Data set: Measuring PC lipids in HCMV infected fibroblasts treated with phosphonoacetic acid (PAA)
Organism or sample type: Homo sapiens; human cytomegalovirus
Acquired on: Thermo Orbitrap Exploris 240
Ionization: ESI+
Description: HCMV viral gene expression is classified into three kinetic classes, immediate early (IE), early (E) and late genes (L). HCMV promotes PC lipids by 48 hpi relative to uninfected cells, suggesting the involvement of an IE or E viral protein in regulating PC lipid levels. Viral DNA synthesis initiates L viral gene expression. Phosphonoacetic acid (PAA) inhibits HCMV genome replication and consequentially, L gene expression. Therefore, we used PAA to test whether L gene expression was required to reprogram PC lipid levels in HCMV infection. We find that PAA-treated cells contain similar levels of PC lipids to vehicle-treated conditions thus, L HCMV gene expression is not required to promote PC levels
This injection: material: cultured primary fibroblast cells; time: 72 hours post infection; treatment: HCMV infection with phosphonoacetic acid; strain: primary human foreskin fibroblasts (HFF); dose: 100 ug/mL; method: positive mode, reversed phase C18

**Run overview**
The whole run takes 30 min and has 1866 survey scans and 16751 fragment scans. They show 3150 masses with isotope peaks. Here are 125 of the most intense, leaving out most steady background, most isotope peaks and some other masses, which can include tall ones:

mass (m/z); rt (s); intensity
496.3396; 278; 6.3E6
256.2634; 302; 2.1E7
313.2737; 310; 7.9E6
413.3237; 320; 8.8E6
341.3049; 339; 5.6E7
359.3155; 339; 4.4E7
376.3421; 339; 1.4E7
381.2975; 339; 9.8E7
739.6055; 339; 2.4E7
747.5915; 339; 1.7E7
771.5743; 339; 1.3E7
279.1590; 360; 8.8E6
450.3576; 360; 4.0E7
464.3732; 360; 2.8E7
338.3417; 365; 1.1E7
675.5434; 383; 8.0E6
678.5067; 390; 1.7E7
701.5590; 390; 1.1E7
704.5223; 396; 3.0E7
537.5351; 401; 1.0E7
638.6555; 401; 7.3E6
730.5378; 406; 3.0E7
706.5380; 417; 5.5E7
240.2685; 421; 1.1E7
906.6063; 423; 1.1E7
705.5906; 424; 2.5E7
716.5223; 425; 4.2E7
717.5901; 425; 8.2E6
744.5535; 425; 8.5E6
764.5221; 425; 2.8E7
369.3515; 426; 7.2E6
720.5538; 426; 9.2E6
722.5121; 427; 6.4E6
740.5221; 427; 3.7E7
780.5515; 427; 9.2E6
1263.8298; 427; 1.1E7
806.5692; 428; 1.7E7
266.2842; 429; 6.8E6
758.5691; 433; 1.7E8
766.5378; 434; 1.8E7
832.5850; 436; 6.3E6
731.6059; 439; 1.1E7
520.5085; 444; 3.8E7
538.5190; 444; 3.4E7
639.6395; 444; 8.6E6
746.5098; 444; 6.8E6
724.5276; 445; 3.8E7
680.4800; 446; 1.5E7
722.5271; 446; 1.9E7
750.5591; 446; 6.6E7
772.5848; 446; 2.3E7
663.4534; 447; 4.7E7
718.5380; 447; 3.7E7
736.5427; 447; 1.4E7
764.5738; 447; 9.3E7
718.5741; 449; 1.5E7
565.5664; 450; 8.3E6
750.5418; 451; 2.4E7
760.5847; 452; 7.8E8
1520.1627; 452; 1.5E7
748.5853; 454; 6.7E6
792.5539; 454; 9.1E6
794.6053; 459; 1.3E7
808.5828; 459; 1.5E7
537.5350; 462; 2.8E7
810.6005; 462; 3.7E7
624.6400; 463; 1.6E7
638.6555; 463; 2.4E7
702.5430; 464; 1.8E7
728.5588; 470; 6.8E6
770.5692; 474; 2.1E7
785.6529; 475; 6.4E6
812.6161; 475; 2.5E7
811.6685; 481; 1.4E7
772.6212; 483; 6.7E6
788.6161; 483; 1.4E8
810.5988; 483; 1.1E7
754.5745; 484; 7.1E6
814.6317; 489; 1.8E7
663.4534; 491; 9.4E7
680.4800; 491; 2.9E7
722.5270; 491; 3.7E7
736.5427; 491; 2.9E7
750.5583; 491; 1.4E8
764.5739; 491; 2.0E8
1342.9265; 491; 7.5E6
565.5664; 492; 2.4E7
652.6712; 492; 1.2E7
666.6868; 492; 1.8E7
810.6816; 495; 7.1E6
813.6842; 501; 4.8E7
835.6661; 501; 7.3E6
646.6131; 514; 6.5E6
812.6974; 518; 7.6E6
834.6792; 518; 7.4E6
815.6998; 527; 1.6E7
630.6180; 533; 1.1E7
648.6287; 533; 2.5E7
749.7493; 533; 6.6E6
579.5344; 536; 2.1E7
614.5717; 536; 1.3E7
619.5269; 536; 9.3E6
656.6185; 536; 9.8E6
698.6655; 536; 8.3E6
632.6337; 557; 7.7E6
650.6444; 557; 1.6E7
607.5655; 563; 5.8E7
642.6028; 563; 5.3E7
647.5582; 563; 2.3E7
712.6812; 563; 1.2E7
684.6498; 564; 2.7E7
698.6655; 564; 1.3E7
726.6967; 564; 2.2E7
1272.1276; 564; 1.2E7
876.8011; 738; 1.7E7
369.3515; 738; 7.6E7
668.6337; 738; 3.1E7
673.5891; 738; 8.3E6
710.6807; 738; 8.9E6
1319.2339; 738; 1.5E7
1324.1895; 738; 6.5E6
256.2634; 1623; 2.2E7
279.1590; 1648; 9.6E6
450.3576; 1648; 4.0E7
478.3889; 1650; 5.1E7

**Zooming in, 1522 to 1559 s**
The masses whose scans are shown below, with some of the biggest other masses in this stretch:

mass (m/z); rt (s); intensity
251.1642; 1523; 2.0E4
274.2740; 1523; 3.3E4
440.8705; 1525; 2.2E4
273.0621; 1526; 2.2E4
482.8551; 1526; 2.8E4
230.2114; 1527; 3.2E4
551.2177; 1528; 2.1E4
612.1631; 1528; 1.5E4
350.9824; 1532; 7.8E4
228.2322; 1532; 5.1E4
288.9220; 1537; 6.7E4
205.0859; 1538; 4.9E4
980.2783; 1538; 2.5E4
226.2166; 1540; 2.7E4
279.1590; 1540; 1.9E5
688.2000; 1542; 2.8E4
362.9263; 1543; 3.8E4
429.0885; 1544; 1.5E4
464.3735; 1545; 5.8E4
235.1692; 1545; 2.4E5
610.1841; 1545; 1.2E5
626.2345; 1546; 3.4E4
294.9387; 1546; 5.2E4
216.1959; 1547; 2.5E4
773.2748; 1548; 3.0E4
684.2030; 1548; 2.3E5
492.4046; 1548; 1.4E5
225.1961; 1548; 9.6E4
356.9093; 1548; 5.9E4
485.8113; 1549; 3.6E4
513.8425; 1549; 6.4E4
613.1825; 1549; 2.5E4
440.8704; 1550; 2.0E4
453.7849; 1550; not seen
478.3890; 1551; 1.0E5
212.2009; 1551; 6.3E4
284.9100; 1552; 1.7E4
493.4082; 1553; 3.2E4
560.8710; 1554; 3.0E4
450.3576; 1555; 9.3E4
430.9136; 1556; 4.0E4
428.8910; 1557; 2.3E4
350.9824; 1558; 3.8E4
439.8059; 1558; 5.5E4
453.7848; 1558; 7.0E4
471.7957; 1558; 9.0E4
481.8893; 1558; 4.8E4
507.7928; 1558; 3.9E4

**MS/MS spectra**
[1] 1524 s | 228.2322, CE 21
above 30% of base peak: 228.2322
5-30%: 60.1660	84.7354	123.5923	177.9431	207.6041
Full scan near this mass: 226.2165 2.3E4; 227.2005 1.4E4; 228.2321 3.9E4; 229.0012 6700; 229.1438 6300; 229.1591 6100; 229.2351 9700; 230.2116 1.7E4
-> Ion formula probably C14H30NO+. A better scan would help confirm this.

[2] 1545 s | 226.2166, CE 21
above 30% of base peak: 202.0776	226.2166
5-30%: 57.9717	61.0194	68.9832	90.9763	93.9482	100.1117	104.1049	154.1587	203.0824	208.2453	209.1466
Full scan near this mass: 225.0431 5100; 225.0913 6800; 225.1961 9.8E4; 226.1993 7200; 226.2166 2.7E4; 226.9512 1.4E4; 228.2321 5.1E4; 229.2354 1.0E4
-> Ion formula probably C14H28NO+. A better scan would help confirm this.

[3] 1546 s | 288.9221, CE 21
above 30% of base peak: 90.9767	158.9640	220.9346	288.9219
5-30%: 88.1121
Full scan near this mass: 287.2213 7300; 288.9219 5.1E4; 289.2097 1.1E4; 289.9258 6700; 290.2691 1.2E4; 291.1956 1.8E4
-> Likely inorganic or metal-containing ion. A better scan would help confirm this. Estimated probability 0.78.

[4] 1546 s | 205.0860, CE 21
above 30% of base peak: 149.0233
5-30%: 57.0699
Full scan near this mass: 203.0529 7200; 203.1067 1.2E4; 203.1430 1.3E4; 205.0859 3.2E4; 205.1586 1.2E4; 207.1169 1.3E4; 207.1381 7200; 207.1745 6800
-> Ion formula C12H13O3+; adduct and structure open. A better scan would help confirm this. Estimated probability 0.95.
Peak formulas, by exact mass: 149.0233 C8H5O3+; 57.0699 C4H9+

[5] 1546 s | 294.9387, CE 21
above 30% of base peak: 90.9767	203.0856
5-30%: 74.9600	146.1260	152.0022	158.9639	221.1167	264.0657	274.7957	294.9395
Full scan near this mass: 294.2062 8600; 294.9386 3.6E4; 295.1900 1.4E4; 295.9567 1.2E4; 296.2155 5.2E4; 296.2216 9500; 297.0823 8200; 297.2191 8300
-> Likely salt cluster ion. Estimated probability 0.96.

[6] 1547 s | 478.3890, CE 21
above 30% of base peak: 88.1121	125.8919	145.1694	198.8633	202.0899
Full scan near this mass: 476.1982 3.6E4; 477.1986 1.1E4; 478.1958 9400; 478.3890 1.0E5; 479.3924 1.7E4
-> Ion formula probably C29H52NO4+. A better scan would help confirm this. Some main peaks are unassigned, so the spectrum may be mixed.

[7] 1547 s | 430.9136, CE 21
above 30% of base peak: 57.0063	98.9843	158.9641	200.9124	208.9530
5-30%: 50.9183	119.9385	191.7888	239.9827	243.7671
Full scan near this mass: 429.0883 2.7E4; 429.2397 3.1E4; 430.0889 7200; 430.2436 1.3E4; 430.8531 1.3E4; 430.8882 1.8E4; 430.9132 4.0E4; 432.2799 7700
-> Likely salt cluster ion. Estimated probability 0.65. The spectrum may be mixed.

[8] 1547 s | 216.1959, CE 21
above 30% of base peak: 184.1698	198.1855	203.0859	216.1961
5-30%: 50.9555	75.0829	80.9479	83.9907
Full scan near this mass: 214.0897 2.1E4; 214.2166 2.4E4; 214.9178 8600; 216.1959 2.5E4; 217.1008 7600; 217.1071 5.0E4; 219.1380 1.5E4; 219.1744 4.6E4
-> Ion formula C12H26NO2+; adduct and structure open. A better scan would help confirm this.

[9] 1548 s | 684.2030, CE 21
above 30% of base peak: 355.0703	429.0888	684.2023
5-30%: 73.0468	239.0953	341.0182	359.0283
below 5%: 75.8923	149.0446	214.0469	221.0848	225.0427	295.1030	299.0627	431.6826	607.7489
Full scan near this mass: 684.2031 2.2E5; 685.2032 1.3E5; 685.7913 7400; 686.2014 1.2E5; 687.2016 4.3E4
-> Likely siloxane background ion. Estimated probability 0.95.

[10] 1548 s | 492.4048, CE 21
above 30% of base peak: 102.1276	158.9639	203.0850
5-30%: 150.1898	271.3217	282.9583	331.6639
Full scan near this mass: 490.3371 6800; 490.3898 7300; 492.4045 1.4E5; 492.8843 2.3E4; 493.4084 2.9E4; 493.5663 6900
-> Ion formula probably C30H54NO4+. A better scan would help confirm this.

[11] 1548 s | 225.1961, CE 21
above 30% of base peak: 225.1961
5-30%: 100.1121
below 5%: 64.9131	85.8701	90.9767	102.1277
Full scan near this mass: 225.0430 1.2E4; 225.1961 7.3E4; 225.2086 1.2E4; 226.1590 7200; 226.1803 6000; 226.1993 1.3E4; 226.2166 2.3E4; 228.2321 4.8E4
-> Likely formula C13H24N2O ([M+H]+, ion C13H25N2O+). Estimated probability 0.71.
Ranked candidates for C13H24N2O [M+H]+: 0.36 Dicyclohexylurea, O=C(NC1CCCCC1)NC1CCCCC1; 0.64 other
Peak formulas, by exact mass: 225.1961 precursor; 102.1277 C6H16N+; 100.1121 C6H14N+

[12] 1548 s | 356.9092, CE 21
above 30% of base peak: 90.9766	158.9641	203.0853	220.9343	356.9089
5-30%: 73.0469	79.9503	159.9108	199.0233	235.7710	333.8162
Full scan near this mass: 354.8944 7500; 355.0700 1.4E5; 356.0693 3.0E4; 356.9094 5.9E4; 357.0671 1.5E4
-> Likely inorganic or metal-containing ion. Estimated probability 0.80.

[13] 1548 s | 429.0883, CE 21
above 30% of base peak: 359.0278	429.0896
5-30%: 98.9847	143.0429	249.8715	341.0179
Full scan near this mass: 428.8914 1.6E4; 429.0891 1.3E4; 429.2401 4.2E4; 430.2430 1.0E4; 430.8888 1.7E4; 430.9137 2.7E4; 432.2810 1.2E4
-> Likely siloxane background ion. A better scan would help confirm this. Estimated probability 0.93. The spectrum may be mixed.

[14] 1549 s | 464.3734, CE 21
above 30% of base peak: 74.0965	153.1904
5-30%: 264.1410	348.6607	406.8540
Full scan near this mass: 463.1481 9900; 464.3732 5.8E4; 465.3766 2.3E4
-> Ion formula probably C28H50NO4+. Some main peaks are unassigned, so the spectrum may be mixed.

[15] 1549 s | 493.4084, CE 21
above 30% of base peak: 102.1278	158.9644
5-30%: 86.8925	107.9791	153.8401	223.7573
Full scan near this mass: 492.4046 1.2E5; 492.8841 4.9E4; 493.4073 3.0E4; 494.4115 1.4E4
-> Ion formula probably C30H54NO4+. What was isolated is the M+1 isotope of that ion. The spectrum may be mixed.

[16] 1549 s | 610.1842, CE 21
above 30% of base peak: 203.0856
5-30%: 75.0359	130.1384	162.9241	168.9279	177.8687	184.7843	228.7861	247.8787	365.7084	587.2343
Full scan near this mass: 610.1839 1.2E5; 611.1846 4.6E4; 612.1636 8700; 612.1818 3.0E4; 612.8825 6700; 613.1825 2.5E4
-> Likely siloxane background ion. A better scan would help confirm this. Estimated probability 0.93.

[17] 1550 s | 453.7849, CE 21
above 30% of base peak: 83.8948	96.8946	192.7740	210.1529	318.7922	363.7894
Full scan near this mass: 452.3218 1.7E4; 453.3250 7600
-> Likely inorganic or metal-containing ion. Estimated probability 0.65.

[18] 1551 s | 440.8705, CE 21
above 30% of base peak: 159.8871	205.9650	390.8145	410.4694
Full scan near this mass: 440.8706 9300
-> Likely inorganic or metal-containing ion. Estimated probability 0.65.

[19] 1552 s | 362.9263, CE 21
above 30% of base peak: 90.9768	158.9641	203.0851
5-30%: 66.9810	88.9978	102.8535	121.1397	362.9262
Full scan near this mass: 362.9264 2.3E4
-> Likely salt cluster ion. Estimated probability 0.86.

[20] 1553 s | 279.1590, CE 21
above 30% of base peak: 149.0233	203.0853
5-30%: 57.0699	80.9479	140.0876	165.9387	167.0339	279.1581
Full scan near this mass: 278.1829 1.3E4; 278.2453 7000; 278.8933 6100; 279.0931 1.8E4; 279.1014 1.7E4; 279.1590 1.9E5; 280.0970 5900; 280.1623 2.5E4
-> Tentatively MEHP, CCCCC(CC)COC(=O)c1ccccc1C(=O)O (C16H22O4, [M+H]+). Estimated probability 0.61. Likely class: Benzene and substituted derivatives.
Ranked candidates for C16H22O4 [M+H]+: 0.61 MEHP, CCCCC(CC)COC(=O)c1ccccc1C(=O)O; 0.04 Octyl hydrogen phthalate, CCCCCCCCOC(=O)c1ccccc1C(=O)O; 0.35 other
Peak formulas, by exact mass: 279.1581 precursor; 167.0339 C8H7O4+; 149.0233 C8H5O3+; 57.0699 C4H9+

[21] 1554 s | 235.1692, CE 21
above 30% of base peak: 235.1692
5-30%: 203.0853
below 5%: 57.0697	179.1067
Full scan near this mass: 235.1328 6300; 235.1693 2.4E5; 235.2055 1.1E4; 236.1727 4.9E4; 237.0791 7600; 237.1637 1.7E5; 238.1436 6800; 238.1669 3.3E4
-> Ion formula probably C15H23O2+.

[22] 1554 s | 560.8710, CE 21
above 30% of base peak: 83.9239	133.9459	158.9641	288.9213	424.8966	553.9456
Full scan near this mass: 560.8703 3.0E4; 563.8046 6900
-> Likely inorganic or metal-containing ion. Estimated probability 0.65.

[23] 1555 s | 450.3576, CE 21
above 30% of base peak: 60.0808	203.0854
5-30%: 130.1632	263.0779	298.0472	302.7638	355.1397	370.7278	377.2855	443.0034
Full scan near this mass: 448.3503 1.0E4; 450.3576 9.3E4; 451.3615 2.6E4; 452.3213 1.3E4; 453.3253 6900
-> Ion formula probably C27H48NO4+.

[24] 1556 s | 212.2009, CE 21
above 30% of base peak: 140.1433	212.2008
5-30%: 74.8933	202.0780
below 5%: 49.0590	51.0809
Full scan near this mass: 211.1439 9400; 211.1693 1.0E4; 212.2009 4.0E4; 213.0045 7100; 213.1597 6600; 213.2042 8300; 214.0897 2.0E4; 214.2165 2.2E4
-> Ion formula probably C13H26NO+.

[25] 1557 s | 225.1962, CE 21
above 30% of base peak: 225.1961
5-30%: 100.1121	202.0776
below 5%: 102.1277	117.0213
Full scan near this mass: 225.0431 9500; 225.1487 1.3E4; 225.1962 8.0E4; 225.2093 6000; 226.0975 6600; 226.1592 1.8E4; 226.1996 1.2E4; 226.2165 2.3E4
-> Ion formula C13H25N2O+; adduct and structure open. A better scan would help confirm this.

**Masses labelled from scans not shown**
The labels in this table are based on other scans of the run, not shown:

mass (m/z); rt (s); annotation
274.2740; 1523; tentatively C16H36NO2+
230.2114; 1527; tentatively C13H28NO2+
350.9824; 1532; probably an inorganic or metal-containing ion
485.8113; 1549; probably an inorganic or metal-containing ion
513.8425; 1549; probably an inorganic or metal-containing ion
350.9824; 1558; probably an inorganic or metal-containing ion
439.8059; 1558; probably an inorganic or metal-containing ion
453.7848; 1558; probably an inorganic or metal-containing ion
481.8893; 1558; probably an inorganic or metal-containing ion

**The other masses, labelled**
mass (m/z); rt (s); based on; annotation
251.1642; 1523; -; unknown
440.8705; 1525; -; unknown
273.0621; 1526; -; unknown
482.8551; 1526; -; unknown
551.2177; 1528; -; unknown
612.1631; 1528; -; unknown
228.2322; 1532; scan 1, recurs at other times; tentatively C14H30NO+ (perhaps background, or a peak's tail)
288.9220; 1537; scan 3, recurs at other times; probably an inorganic or metal-containing ion (perhaps background, or a peak's tail)
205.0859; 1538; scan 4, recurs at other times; probably C12H13O3+ (perhaps background, or a peak's tail)
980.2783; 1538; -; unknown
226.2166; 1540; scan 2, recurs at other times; tentatively C14H28NO+ (perhaps background, or a peak's tail)
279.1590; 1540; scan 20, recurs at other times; tentatively MEHP, C16H22O4 [M+H]+, usually a lab contaminant (perhaps background, or a peak's tail)
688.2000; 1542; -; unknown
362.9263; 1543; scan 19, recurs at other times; probably a salt cluster ion (perhaps background, or a peak's tail)
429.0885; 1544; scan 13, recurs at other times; probably a siloxane background ion (perhaps background, or a peak's tail)
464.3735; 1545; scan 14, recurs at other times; tentatively C28H50NO4+ (the spectrum may be mixed) (perhaps background, or a peak's tail)
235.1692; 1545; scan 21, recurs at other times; tentatively C15H23O2+ (perhaps background, or a peak's tail)
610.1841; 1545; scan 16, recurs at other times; probably a siloxane background ion (perhaps background, or a peak's tail)
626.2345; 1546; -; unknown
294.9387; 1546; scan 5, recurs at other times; probably a salt cluster ion (perhaps background, or a peak's tail)
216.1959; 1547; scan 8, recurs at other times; probably C12H26NO2+ (perhaps background, or a peak's tail)
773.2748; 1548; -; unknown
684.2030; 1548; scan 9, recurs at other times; probably a siloxane background ion (perhaps background, or a peak's tail)
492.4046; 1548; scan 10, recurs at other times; tentatively C30H54NO4+ (perhaps background, or a peak's tail)
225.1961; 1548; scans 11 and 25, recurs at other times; probably C13H24N2O [M+H]+ (perhaps background, or a peak's tail)
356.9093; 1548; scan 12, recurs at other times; probably an inorganic or metal-containing ion (perhaps background, or a peak's tail)
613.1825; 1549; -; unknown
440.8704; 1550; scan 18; probably an inorganic or metal-containing ion
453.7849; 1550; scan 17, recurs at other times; probably an inorganic or metal-containing ion (not in the survey scan, so doubtful) (perhaps background, or a peak's tail)
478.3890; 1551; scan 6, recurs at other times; tentatively C29H52NO4+ (the spectrum may be mixed) (perhaps background, or a peak's tail)
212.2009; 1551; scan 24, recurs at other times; tentatively C13H26NO+ (perhaps background, or a peak's tail)
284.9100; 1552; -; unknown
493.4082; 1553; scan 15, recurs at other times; perhaps an isotope peak of C30H54NO4+ (perhaps background, or a peak's tail)
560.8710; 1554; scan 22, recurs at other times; probably an inorganic or metal-containing ion (perhaps background, or a peak's tail)
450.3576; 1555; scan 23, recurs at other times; tentatively C27H48NO4+ (perhaps background, or a peak's tail)
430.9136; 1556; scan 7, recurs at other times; probably a salt cluster ion (perhaps background, or a peak's tail)
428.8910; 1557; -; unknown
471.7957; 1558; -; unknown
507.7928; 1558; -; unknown